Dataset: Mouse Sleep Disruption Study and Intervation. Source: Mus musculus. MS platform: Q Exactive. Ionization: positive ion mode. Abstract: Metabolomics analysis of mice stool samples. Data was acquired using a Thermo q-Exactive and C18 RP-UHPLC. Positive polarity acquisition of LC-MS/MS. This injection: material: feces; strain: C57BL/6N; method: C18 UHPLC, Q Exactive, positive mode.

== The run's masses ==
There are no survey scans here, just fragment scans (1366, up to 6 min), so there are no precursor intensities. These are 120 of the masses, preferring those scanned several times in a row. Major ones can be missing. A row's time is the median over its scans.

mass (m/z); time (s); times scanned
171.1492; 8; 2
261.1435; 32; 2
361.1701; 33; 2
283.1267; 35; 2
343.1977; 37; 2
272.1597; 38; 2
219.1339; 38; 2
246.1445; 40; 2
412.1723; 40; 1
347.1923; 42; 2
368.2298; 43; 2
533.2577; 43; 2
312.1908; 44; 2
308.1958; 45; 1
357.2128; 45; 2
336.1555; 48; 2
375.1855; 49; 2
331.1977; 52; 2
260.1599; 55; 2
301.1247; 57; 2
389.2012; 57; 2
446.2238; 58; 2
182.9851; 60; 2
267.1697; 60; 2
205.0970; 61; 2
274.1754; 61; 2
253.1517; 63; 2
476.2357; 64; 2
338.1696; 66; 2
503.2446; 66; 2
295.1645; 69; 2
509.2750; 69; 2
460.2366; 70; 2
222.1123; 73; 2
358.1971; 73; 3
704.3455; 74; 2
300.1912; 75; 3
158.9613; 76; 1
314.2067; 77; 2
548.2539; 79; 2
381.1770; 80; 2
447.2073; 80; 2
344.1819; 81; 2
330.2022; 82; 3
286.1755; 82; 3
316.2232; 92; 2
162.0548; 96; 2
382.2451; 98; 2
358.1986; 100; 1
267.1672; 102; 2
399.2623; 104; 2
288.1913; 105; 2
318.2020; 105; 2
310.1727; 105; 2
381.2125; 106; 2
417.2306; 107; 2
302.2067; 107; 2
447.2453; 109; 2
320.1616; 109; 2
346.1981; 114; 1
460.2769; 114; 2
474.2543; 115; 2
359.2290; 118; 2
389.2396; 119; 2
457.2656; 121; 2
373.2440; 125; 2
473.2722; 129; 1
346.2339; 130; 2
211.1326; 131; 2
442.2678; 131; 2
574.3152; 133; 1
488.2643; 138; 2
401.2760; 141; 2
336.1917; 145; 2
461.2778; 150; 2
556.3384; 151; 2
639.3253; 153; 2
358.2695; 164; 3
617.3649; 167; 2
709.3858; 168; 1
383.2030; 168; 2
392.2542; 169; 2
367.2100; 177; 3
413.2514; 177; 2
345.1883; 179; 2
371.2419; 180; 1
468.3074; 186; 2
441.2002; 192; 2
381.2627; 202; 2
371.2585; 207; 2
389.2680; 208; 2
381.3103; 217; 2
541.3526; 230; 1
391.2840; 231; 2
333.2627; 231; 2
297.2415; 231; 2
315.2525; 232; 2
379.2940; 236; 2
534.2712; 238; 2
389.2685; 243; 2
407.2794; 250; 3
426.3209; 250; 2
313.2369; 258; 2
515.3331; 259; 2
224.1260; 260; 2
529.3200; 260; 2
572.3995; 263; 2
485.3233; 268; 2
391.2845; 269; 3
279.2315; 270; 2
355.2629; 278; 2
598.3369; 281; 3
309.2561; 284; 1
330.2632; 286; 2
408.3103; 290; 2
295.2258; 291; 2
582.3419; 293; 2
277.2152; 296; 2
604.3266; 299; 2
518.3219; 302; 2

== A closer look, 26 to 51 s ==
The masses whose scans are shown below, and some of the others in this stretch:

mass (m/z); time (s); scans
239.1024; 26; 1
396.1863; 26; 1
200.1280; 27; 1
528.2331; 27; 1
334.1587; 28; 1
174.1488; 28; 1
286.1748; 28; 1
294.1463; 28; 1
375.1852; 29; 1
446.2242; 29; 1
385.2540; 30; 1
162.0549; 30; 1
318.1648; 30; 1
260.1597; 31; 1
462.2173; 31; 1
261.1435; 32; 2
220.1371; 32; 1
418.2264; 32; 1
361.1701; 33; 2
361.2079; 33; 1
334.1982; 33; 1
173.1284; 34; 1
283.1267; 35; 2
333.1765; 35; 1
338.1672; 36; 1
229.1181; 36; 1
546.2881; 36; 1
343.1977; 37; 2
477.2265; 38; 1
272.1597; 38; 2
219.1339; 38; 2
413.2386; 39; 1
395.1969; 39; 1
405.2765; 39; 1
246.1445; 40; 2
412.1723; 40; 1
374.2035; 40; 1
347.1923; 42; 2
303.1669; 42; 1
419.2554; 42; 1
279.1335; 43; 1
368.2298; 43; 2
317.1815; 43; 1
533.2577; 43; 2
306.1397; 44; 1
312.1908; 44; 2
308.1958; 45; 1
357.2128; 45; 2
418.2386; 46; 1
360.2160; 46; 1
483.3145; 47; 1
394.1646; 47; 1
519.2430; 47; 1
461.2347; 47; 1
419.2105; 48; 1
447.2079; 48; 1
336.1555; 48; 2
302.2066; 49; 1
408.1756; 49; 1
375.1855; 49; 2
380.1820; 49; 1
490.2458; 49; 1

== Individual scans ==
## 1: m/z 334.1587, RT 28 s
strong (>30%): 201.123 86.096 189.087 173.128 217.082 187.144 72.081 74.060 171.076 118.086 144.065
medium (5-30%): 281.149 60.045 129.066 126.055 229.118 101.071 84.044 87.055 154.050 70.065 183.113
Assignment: [M+H]+ of C13H23N3O7; a weak lead is Ser-Glu-Val, CC(C)C(NC(=O)C(CCC(=O)O)NC(=O)C(N)CO)C(=O)O or something close to it.
Assigned peaks:
229.118 = C10H17N2O4+
217.082 = C8H13N2O5+
201.123 = C9H17N2O3+
189.087 = C7H13N2O4+
187.144 = C9H19N2O2+
183.113 = C9H15N2O2+
173.128 = C8H17N2O2+
171.076 = C7H11N2O3+
154.050 = C7H8NO3+
144.065 = C6H10NO3+
129.066 = C5H9N2O2+
126.055 = C6H8NO2+
118.086 = C5H12NO2+
101.071 = C4H9N2O+
87.055 = C3H7N2O+
86.096 = C5H12N+
84.044 = C4H6NO+
74.060 = C3H8NO+
72.081 = C4H10N+
70.065 = C4H8N+
60.045 = C2H6NO+
Possible structures for C13H23N3O7 [M+H]+ (probability):
Ser-Glu-Val, CC(C)C(NC(=O)C(CCC(=O)O)NC(=O)C(N)CO)C(=O)O 0.23
Asp-Thr-Val, CC(C)C(NC(=O)C(NC(=O)C(N)CC(=O)O)C(C)O)C(=O)O 0.04
not listed 0.73

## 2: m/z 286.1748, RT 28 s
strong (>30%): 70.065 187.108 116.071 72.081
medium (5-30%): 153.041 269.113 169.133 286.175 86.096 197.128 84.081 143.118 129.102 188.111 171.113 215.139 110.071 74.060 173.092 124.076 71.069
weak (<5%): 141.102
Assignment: Likely formula C13H23N3O4 ([M+H]+, ion C13H24N3O4+).
Assigned peaks:
286.175 = C13H24N3O4+ precursor
215.139 = C10H19N2O3+ (loss of C3H5NO)
197.128 = C10H17N2O2+ (loss of C3H7NO2)
187.108 = C8H15N2O3+ (loss of C5H9NO)
173.092 = C7H13N2O3+
171.113 = C8H15N2O2+
169.133 = C9H17N2O+
143.118 = C7H15N2O+
141.102 = C7H13N2O+
129.102 = C6H13N2O+
124.076 = C7H10NO+
116.071 = C5H10NO2+
110.071 = C5H8N3+
86.096 = C5H12N+
84.081 = C5H10N+
74.060 = C3H8NO+
72.081 = C4H10N+
70.065 = C4H8N+

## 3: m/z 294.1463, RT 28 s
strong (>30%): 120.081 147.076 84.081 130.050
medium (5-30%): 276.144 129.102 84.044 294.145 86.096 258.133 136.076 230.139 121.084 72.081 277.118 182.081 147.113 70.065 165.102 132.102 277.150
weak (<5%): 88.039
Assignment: Likely formula C14H19N3O4 ([M+H]+, ion C14H20N3O4+).
Assigned peaks:
294.145 = C14H20N3O4+ precursor
277.118 = C14H17N2O4+ (loss of NH3)
182.081 = C9H12NO3+
165.102 = C9H13N2O+
147.113 = C6H15N2O2+
147.076 = C5H11N2O3+
136.076 = C8H10NO+
132.102 = C6H14NO2+
130.050 = C5H8NO3+
129.102 = C6H13N2O+
88.039 = C3H6NO2+
86.096 = C5H12N+
84.081 = C5H10N+
84.044 = C4H6NO+
72.081 = C4H10N+
70.065 = C4H8N+

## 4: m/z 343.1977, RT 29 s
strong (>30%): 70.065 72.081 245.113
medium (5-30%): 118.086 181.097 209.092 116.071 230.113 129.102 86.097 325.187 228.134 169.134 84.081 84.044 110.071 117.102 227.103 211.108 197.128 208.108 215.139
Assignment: Likely formula C15H26N4O5 ([M+H]+, ion C15H27N4O5+).
Assigned peaks:
325.187 = C15H25N4O4+ (loss of H2O)
245.113 = C10H17N2O5+ (loss of C5H10N2)
230.113 = C9H16N3O4+
228.134 = C10H18N3O3+
227.103 = C10H15N2O4+
215.139 = C10H19N2O3+
211.108 = C10H15N2O3+
209.092 = C10H13N2O3+
208.108 = C10H14N3O2+
197.128 = C10H17N2O2+
181.097 = C9H13N2O2+
169.134 = C9H17N2O+
129.102 = C6H13N2O+
118.086 = C5H12NO2+
117.102 = C5H13N2O+
116.071 = C5H10NO2+
110.071 = C5H8N3+
86.097 = C5H12N+
84.081 = C5H10N+
84.044 = C4H6NO+
72.081 = C4H10N+
70.065 = C4H8N+

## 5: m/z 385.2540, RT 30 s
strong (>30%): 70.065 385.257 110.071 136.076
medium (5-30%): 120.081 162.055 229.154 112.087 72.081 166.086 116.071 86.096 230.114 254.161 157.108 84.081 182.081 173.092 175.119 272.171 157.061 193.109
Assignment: Likely formula C17H32N6O4 ([M+H]+, ion C17H33N6O4+).
Assigned peaks:
385.257 = C17H33N6O4+ precursor
272.171 = C11H22N5O3+
254.161 = C11H20N5O2+
230.114 = C9H16N3O4+
229.154 = C11H21N2O3+
193.109 = C9H13N4O+
182.081 = C9H12NO3+
175.119 = C6H15N4O2+
173.092 = C7H13N2O3+
166.086 = C9H12NO2+
162.055 = C9H8NO2+
157.108 = C6H13N4O+
157.061 = C6H9N2O3+
136.076 = C8H10NO+
116.071 = C5H10NO2+
112.087 = C5H10N3+
110.071 = C5H8N3+
86.096 = C5H12N+
84.081 = C5H10N+
72.081 = C4H10N+
70.065 = C4H8N+
Possible structures for C17H32N6O4 [M+H]+ (probability):
Arg-Pro-Ile, CCC(C)C(NC(=O)C1CCCN1C(=O)C(N)CCCN=C(N)N)C(=O)O 0.09
Arg-Pro-Leu, CC(C)CC(NC(=O)C1CCCN1C(=O)C(N)CCCN=C(N)N)C(=O)O 0.05
not listed 0.86

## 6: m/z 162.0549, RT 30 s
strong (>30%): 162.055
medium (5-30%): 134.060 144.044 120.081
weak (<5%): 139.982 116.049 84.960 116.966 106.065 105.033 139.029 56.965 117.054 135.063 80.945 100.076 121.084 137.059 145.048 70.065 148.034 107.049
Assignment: Likely formula C9H7NO2 ([M+H]+, ion C9H8NO2+).
Assigned peaks:
162.055 = C9H8NO2+ precursor
144.044 = C9H6NO+ (loss of H2O)
134.060 = C8H8NO+ (loss of CO)
116.049 = C8H6N+ (loss of CH2O2)
107.049 = C7H7O+ (loss of C2HNO)
106.065 = C7H8N+ (loss of C2O2)
105.033 = C7H5O+ (loss of C2H3NO)
Possible structures for C9H7NO2 [M+H]+ (probability):
3-hydroxy-1H-quinolin-2-one, O=c1[nH]c2ccccc2cc1O 0.21
quinoline-2,6-diol, Oc1ccc2nc(O)ccc2c1 0.04
2,8-Quinolinediol, O=c1ccc2cccc(O)c2[nH]1 0.03
not listed 0.72

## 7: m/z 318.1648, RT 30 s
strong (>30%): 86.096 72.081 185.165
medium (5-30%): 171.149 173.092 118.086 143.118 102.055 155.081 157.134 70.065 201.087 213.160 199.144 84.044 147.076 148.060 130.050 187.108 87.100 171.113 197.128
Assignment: Likely formula C13H23N3O6 ([M+H]+, ion C13H24N3O6+).
Assigned peaks:
213.160 = C11H21N2O2+
201.087 = C8H13N2O4+
199.144 = C10H19N2O2+
197.128 = C10H17N2O2+
187.108 = C8H15N2O3+
185.165 = C10H21N2O+
173.092 = C7H13N2O3+
171.149 = C9H19N2O+
171.113 = C8H15N2O2+
157.134 = C8H17N2O+
155.081 = C7H11N2O2+
148.060 = C5H10NO4+
147.076 = C5H11N2O3+
143.118 = C7H15N2O+
130.050 = C5H8NO3+
118.086 = C5H12NO2+
102.055 = C4H8NO2+
86.096 = C5H12N+
84.044 = C4H6NO+
72.081 = C4H10N+
70.065 = C4H8N+
Possible structures for C13H23N3O6 [M+H]+ (probability):
Ala-Val-Glu, CC(N)C(=O)NC(C(=O)NC(CCC(=O)O)C(=O)O)C(C)C 0.09
Val-Ala-Glu, CC(NC(=O)C(N)C(C)C)C(=O)NC(CCC(=O)O)C(=O)O 0.07
Gly-Ile-Glu, CCC(C)C(NC(=O)CN)C(=O)NC(CCC(=O)O)C(=O)O 0.03
not listed 0.81

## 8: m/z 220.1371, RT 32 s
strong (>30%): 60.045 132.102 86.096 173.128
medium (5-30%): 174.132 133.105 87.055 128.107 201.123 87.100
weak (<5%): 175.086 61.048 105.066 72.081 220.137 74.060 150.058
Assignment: [M+H]+ of C9H18N2O4; a weak lead is Serylleucine, CC(C)CC(NC(=O)C(N)CO)C(=O)O or something close to it. The selected precursor is its M+1 isotope peak.

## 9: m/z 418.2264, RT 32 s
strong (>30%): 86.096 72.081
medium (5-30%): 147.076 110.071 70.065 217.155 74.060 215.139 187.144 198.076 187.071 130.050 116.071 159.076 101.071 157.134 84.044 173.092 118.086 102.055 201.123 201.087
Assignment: Fragments with one fitting formula: 173.092 C7H13N2O3+, 159.076 C6H11N2O3+, 157.134 C8H17N2O+, 147.076 C5H11N2O3+, 130.050 C5H8NO3+, 118.086 C5H12NO2+, 116.071 C5H10NO2+, 102.055 C4H8NO2+, 101.071 C4H9N2O+, 86.096 C5H12N+, 84.044 C4H6NO+, 74.060 C3H8NO+, 72.081 C4H10N+, 70.065 C4H8N+. No formula scored well. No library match.

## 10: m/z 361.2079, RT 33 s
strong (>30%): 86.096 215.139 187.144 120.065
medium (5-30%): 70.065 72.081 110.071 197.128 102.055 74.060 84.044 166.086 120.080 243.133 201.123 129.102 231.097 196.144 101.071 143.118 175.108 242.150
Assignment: [M+H]+ of C15H28N4O6; a weak lead is Leu-Gln-Thr, CC(C)CC(N)C(=O)NC(CCC(N)=O)C(=O)NC(C(=O)O)C(C)O or something close to it.
Assigned peaks:
243.133 = C11H19N2O4+
242.150 = C11H20N3O3+
231.097 = C9H15N2O5+
215.139 = C10H19N2O3+
201.123 = C9H17N2O3+
197.128 = C10H17N2O2+
196.144 = C10H18N3O+
187.144 = C9H19N2O2+
175.108 = C7H15N2O3+
166.086 = C9H12NO2+
143.118 = C7H15N2O+
129.102 = C6H13N2O+
110.071 = C5H8N3+
102.055 = C4H8NO2+
101.071 = C4H9N2O+
86.096 = C5H12N+
84.044 = C4H6NO+
74.060 = C3H8NO+
72.081 = C4H10N+
70.065 = C4H8N+
Possible structures for C15H28N4O6 [M+H]+ (probability):
Leu-Gln-Thr, CC(C)CC(N)C(=O)NC(CCC(N)=O)C(=O)NC(C(=O)O)C(C)O 0.33
Leu-Thr-Gln, CC(C)CC(N)C(=O)NC(C(=O)NC(CCC(N)=O)C(=O)O)C(C)O 0.05
Ile-Gln-Thr, CCC(C)C(N)C(=O)NC(CCC(N)=O)C(=O)NC(C(=O)O)C(C)O 0.05
not listed 0.57

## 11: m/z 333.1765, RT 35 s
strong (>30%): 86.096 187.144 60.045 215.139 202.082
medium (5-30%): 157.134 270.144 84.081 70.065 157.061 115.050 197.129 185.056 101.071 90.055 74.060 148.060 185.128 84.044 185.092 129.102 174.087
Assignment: [M+H]+ of C13H24N4O6; a weak lead is Leu-Asn-Ser, CC(C)CC(N)C(=O)NC(CC(N)=O)C(=O)NC(CO)C(=O)O or something close to it.
Assigned peaks:
270.144 = C12H20N3O4+ (loss of CH5NO2)
215.139 = C10H19N2O3+
202.082 = C7H12N3O4+
197.129 = C10H17N2O2+
187.144 = C9H19N2O2+
185.128 = C9H17N2O2+
185.092 = C8H13N2O3+
185.056 = C7H9N2O4+
174.087 = C6H12N3O3+
157.134 = C8H17N2O+
157.061 = C6H9N2O3+
148.060 = C5H10NO4+
129.102 = C6H13N2O+
115.050 = C4H7N2O2+
101.071 = C4H9N2O+
90.055 = C3H8NO2+
86.096 = C5H12N+
84.081 = C5H10N+
84.044 = C4H6NO+
74.060 = C3H8NO+
70.065 = C4H8N+
60.045 = C2H6NO+

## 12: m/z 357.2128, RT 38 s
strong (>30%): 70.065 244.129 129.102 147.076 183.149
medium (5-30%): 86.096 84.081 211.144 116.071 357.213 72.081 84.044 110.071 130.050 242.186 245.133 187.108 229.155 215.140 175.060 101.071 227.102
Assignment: Likely formula C16H28N4O5 ([M+H]+, ion C16H29N4O5+).
Assigned peaks:
357.213 = C16H29N4O5+ precursor
244.129 = C10H18N3O4+
242.186 = C12H24N3O2+
229.155 = C11H21N2O3+
227.102 = C10H15N2O4+
215.140 = C10H19N2O3+
211.144 = C11H19N2O2+
187.108 = C8H15N2O3+
183.149 = C10H19N2O+
175.060 = C7H11O5+
147.076 = C5H11N2O3+
130.050 = C5H8NO3+
129.102 = C6H13N2O+
116.071 = C5H10NO2+
110.071 = C5H8N3+
101.071 = C4H9N2O+
86.096 = C5H12N+
84.081 = C5H10N+
84.044 = C4H6NO+
72.081 = C4H10N+
70.065 = C4H8N+
Possible structures for C16H28N4O5 [M+H]+ (probability):
Leu-Pro-Gln, CC(C)CC(N)C(=O)N1CCCC1C(=O)NC(CCC(N)=O)C(=O)O 0.15
Ile-Pro-Gln, CCC(C)C(N)C(=O)N1CCCC1C(=O)NC(CCC(N)=O)C(=O)O 0.12
not listed 0.73

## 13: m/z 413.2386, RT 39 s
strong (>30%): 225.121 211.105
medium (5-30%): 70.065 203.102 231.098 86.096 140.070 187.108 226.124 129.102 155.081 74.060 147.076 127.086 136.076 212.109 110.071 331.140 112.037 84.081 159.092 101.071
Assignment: Fragments with one fitting formula: 159.092 C10H11N2+, 147.076 C5H11N2O3+, 110.071 C5H8N3+, 101.071 C4H9N2O+, 86.096 C5H12N+, 84.081 C5H10N+, 74.060 C3H8NO+, 70.065 C4H8N+. Tentative formulas, best first: C19H33N4O6+, score 0.12. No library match.

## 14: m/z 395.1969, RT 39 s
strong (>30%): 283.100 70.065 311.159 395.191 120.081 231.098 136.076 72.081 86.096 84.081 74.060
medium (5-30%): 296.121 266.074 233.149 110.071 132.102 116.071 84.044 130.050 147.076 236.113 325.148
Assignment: Fragments with one fitting formula: 147.076 C5H11N2O3+, 136.076 C8H10NO+, 132.102 C6H14NO2+, 130.050 C5H8NO3+, 116.071 C5H10NO2+, 86.096 C5H12N+, 84.081 C5H10N+, 84.044 C4H6NO+, 74.060 C3H8NO+, 72.081 C4H10N+, 70.065 C4H8N+. No formula scored well. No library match.

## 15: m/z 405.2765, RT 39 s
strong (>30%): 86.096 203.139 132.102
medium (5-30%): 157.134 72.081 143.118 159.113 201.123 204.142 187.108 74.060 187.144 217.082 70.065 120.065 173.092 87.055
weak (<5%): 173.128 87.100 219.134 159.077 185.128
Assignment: Possibly a dimer of the ion at 203.139. Fragments with one fitting formula: 159.113 C7H15N2O2+, 157.134 C8H17N2O+, 87.055 C3H7N2O+, 86.096 C5H12N+, 74.060 C3H8NO+, 72.081 C4H10N+, 70.065 C4H8N+. Tentative formulas, best first: C23H37N2O4+, score 0.11; C20H41N2O4S+, score 0.08. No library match.

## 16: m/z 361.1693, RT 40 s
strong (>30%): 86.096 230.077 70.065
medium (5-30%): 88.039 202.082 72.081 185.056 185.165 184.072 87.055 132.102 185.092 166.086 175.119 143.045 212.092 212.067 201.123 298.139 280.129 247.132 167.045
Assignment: [M+H]+ of C14H24N4O7; a weak lead is Asn-Asp-Ile, CCC(C)C(NC(=O)C(CC(=O)O)NC(=O)C(N)CC(N)=O)C(=O)O or something close to it. Likely class: Polypeptides.
Assigned peaks:
298.139 = C13H20N3O5+ (loss of CH5NO2)
280.129 = C13H18N3O4+
230.077 = C8H12N3O5+
212.092 = C10H14NO4+
212.067 = C8H10N3O4+
202.082 = C7H12N3O4+
201.123 = C9H17N2O3+
185.165 = C10H21N2O+
185.092 = C8H13N2O3+
185.056 = C7H9N2O4+
184.072 = C7H10N3O3+
175.119 = C6H15N4O2+
167.045 = C7H7N2O3+
166.086 = C9H12NO2+
143.045 = C5H7N2O3+
132.102 = C6H14NO2+
88.039 = C3H6NO2+
87.055 = C3H7N2O+
86.096 = C5H12N+
72.081 = C4H10N+
70.065 = C4H8N+
Possible structures for C14H24N4O7 [M+H]+ (probability):
Asn-Asp-Ile, CCC(C)C(NC(=O)C(CC(=O)O)NC(=O)C(N)CC(N)=O)C(=O)O 0.31
Asn-Asp-Leu, CC(C)CC(NC(=O)C(CC(=O)O)NC(=O)C(N)CC(N)=O)C(=O)O 0.06
not listed 0.63

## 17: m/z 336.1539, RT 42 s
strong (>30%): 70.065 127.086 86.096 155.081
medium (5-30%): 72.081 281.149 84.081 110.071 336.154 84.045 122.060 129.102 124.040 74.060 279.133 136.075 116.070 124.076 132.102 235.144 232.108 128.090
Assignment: [M+H]+ of C16H21N3O5; a weak lead is Gly-Pro-Tyr, NCC(=O)N1CCCC1C(=O)NC(Cc1ccc(O)cc1)C(=O)O or something close to it.
Assigned peaks:
336.154 = C16H22N3O5+ precursor
281.149 = C14H21N2O4+ (loss of C2HNO)
279.133 = C14H19N2O4+ (loss of C2H3NO)
235.144 = C13H19N2O2+
232.108 = C12H14N3O2+
155.081 = C7H11N2O2+
136.075 = C8H10NO+
132.102 = C6H14NO2+
129.102 = C6H13N2O+
127.086 = C6H11N2O+
124.076 = C7H10NO+
124.040 = C6H6NO2+
122.060 = C7H8NO+
116.070 = C5H10NO2+
110.071 = C5H8N3+
86.096 = C5H12N+
84.081 = C5H10N+
84.045 = C4H6NO+
74.060 = C3H8NO+
72.081 = C4H10N+
70.065 = C4H8N+
Possible structures for C16H21N3O5 [M+H]+ (probability):
Gly-Pro-Tyr, NCC(=O)N1CCCC1C(=O)NC(Cc1ccc(O)cc1)C(=O)O 0.35
not listed 0.65

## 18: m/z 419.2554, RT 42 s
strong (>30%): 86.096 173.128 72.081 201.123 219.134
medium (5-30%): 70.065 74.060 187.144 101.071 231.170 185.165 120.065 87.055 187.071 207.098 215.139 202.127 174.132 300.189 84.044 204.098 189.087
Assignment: Fragments with one fitting formula: 101.071 C4H9N2O+, 87.055 C3H7N2O+, 86.096 C5H12N+, 84.044 C4H6NO+, 74.060 C3H8NO+, 72.081 C4H10N+, 70.065 C4H8N+. No formula scored well. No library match.

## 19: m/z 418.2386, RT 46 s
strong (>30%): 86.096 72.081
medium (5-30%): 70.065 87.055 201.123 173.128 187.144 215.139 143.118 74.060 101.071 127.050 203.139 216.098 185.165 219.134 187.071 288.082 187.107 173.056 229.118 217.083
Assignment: Fragments with one fitting formula: 127.050 C5H7N2O2+, 101.071 C4H9N2O+, 87.055 C3H7N2O+, 86.096 C5H12N+, 74.060 C3H8NO+, 72.081 C4H10N+, 70.065 C4H8N+. No formula scored well. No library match.

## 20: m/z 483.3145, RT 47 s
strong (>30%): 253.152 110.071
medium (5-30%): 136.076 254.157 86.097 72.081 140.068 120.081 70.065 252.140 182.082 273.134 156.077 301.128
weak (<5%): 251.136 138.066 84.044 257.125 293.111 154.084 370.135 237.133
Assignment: Tentative composition C22H44N4NaO6+. Likely class: Carboxylic acids and derivatives.
Assigned peaks:
273.134 = C13H21O6+
253.152 = C11H22N2NaO3+
182.082 = C9H12NO3+
156.077 = C6H10N3O2+
140.068 = C5H11NNaO2+
136.076 = C8H10NO+
110.071 = C5H8N3+
86.097 = C5H12N+
72.081 = C4H10N+
70.065 = C4H8N+

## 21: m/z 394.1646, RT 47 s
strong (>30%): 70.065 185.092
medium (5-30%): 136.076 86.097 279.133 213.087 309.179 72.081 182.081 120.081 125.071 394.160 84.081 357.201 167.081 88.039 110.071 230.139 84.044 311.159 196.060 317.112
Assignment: Fragments with one fitting formula: 136.076 C8H10NO+, 125.071 C6H9N2O+, 88.039 C3H6NO2+, 86.097 C5H12N+, 84.081 C5H10N+, 84.044 C4H6NO+, 72.081 C4H10N+, 70.065 C4H8N+. No formula scored well. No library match.

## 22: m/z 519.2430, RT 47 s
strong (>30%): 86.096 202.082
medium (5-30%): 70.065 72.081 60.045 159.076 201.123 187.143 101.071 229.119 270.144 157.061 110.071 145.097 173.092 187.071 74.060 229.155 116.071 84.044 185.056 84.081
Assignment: Fragments with one fitting formula: 173.092 C7H13N2O3+, 159.076 C6H11N2O3+, 157.061 C6H9N2O3+, 145.097 C6H13N2O2+, 116.071 C5H10NO2+, 110.071 C5H8N3+, 101.071 C4H9N2O+, 86.096 C5H12N+, 84.081 C5H10N+, 84.044 C4H6NO+, 74.060 C3H8NO+, 72.081 C4H10N+, 70.065 C4H8N+, 60.045 C2H6NO+. No formula scored well. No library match.

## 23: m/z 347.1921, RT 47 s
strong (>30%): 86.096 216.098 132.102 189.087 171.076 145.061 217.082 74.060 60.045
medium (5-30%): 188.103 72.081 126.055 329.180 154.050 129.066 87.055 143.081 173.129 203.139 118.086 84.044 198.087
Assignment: Likely formula C14H26N4O6 ([M+H]+, ion C14H27N4O6+).
Assigned peaks:
329.180 = C14H25N4O5+ (loss of H2O)
217.082 = C8H13N2O5+
216.098 = C8H14N3O4+
203.139 = C9H19N2O3+
198.087 = C8H12N3O3+
189.087 = C7H13N2O4+
188.103 = C7H14N3O3+
173.129 = C8H17N2O2+
171.076 = C7H11N2O3+
154.050 = C7H8NO3+
145.061 = C5H9N2O3+
143.081 = C6H11N2O2+
132.102 = C6H14NO2+
129.066 = C5H9N2O2+
126.055 = C6H8NO2+
118.086 = C5H12NO2+
87.055 = C3H7N2O+
86.096 = C5H12N+
84.044 = C4H6NO+
74.060 = C3H8NO+
72.081 = C4H10N+
60.045 = C2H6NO+

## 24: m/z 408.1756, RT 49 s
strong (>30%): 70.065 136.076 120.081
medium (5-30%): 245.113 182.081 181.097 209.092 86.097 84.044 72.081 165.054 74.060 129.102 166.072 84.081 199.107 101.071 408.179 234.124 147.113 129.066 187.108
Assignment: [M+H]+ of C19H25N3O7; a weak lead is Glu-Pro-Tyr, NC(CCC(=O)O)C(=O)N1CCCC1C(=O)NC(Cc1ccc(O)cc1)C(=O)O or something close to it. A better scan would help confirm this.
Assigned peaks:
408.179 = C19H26N3O7+ precursor
245.113 = C10H17N2O5+
234.124 = C12H16N3O2+
209.092 = C10H13N2O3+
199.107 = C9H15N2O3+
187.108 = C8H15N2O3+
182.081 = C9H12NO3+
181.097 = C9H13N2O2+
165.054 = C9H9O3+
147.113 = C6H15N2O2+
136.076 = C8H10NO+
129.102 = C6H13N2O+
129.066 = C5H9N2O2+
101.071 = C4H9N2O+
86.097 = C5H12N+
84.081 = C5H10N+
84.044 = C4H6NO+
74.060 = C3H8NO+
72.081 = C4H10N+
70.065 = C4H8N+

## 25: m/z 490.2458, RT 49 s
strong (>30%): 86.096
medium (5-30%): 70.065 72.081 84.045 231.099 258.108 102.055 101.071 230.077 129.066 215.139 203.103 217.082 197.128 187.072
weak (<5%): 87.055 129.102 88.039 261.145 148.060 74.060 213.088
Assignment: Fragments with one fitting formula: 129.066 C5H9N2O2+, 102.055 C4H8NO2+, 101.071 C4H9N2O+, 86.096 C5H12N+, 84.045 C4H6NO+, 72.081 C4H10N+, 70.065 C4H8N+. No formula scored well. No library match.

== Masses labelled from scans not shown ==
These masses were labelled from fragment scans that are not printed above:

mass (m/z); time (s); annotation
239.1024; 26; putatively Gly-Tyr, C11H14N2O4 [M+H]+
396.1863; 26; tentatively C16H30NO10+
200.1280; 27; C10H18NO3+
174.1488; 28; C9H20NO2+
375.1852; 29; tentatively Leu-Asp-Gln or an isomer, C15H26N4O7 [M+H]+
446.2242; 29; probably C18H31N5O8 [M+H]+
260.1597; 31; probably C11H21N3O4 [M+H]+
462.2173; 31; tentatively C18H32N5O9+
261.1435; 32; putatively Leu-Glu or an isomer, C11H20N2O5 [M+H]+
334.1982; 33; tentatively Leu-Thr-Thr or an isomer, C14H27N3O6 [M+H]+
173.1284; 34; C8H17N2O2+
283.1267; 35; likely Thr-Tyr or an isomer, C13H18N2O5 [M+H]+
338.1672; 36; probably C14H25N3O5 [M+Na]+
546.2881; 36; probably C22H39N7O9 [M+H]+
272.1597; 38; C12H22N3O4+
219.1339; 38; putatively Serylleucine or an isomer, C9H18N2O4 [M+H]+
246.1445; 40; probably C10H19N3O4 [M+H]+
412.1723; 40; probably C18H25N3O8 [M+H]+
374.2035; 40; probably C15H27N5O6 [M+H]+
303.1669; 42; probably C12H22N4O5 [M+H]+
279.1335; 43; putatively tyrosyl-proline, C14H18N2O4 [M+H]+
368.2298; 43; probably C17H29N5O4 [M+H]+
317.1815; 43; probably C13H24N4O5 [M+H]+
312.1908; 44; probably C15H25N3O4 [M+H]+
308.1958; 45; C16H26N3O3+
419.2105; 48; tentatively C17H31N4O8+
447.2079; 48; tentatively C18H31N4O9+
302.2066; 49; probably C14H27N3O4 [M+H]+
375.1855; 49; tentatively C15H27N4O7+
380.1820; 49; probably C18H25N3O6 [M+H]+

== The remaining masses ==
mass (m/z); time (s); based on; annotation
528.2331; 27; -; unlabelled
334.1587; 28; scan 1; tentatively Ser-Glu-Val or an isomer, C13H23N3O7 [M+H]+
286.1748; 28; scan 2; probably C13H23N3O4 [M+H]+
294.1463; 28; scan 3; probably C14H19N3O4 [M+H]+
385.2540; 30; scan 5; probably C17H32N6O4 [M+H]+
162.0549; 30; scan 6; probably C9H7NO2 [M+H]+
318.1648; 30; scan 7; probably C13H23N3O6 [M+H]+
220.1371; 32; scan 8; perhaps an isotope peak of C9H19N2O4+
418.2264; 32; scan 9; unlabelled
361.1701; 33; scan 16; tentatively Asn-Asp-Ile or an isomer, C14H24N4O7 [M+H]+
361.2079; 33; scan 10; tentatively Leu-Gln-Thr or an isomer, C15H28N4O6 [M+H]+
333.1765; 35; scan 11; tentatively Leu-Asn-Ser or an isomer, C13H24N4O6 [M+H]+
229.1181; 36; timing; probably [M+H-NH3]+ of the molecule that gives 246.1445 (C10H19N3O4)
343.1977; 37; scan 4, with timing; probably [M+H-H2O]+ of the molecule that gives 361.2079 (tentatively Leu-Gln-Thr or an isomer)
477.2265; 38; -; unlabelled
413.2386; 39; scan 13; unlabelled
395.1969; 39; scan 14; unlabelled
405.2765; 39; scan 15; unlabelled
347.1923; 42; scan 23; probably C14H26N4O6 [M+H]+
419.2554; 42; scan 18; unlabelled
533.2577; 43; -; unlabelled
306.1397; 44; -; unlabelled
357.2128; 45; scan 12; probably C16H28N4O5 [M+H]+
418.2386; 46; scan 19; unlabelled
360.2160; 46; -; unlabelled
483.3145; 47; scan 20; tentatively C22H44N4NaO6+
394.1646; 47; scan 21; unlabelled
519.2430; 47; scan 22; unlabelled
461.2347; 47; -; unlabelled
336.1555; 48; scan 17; tentatively Gly-Pro-Tyr or an isomer, C16H21N3O5 [M+H]+
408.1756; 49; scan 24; tentatively Glu-Pro-Tyr or an isomer, C19H25N3O7 [M+H]+
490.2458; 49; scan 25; unlabelled

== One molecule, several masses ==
- At 33 s, 2 masses probably come from one molecule, tentatively Leu-Gln-Thr or an isomer (C15H28N4O6): 361.2079 [M+H]+ and 343.1977 [M+H-H2O]+.
- At 40 s, 2 masses probably come from one molecule, C10H19N3O4: 246.1445 [M+H]+ and 229.1181 [M+H-NH3]+.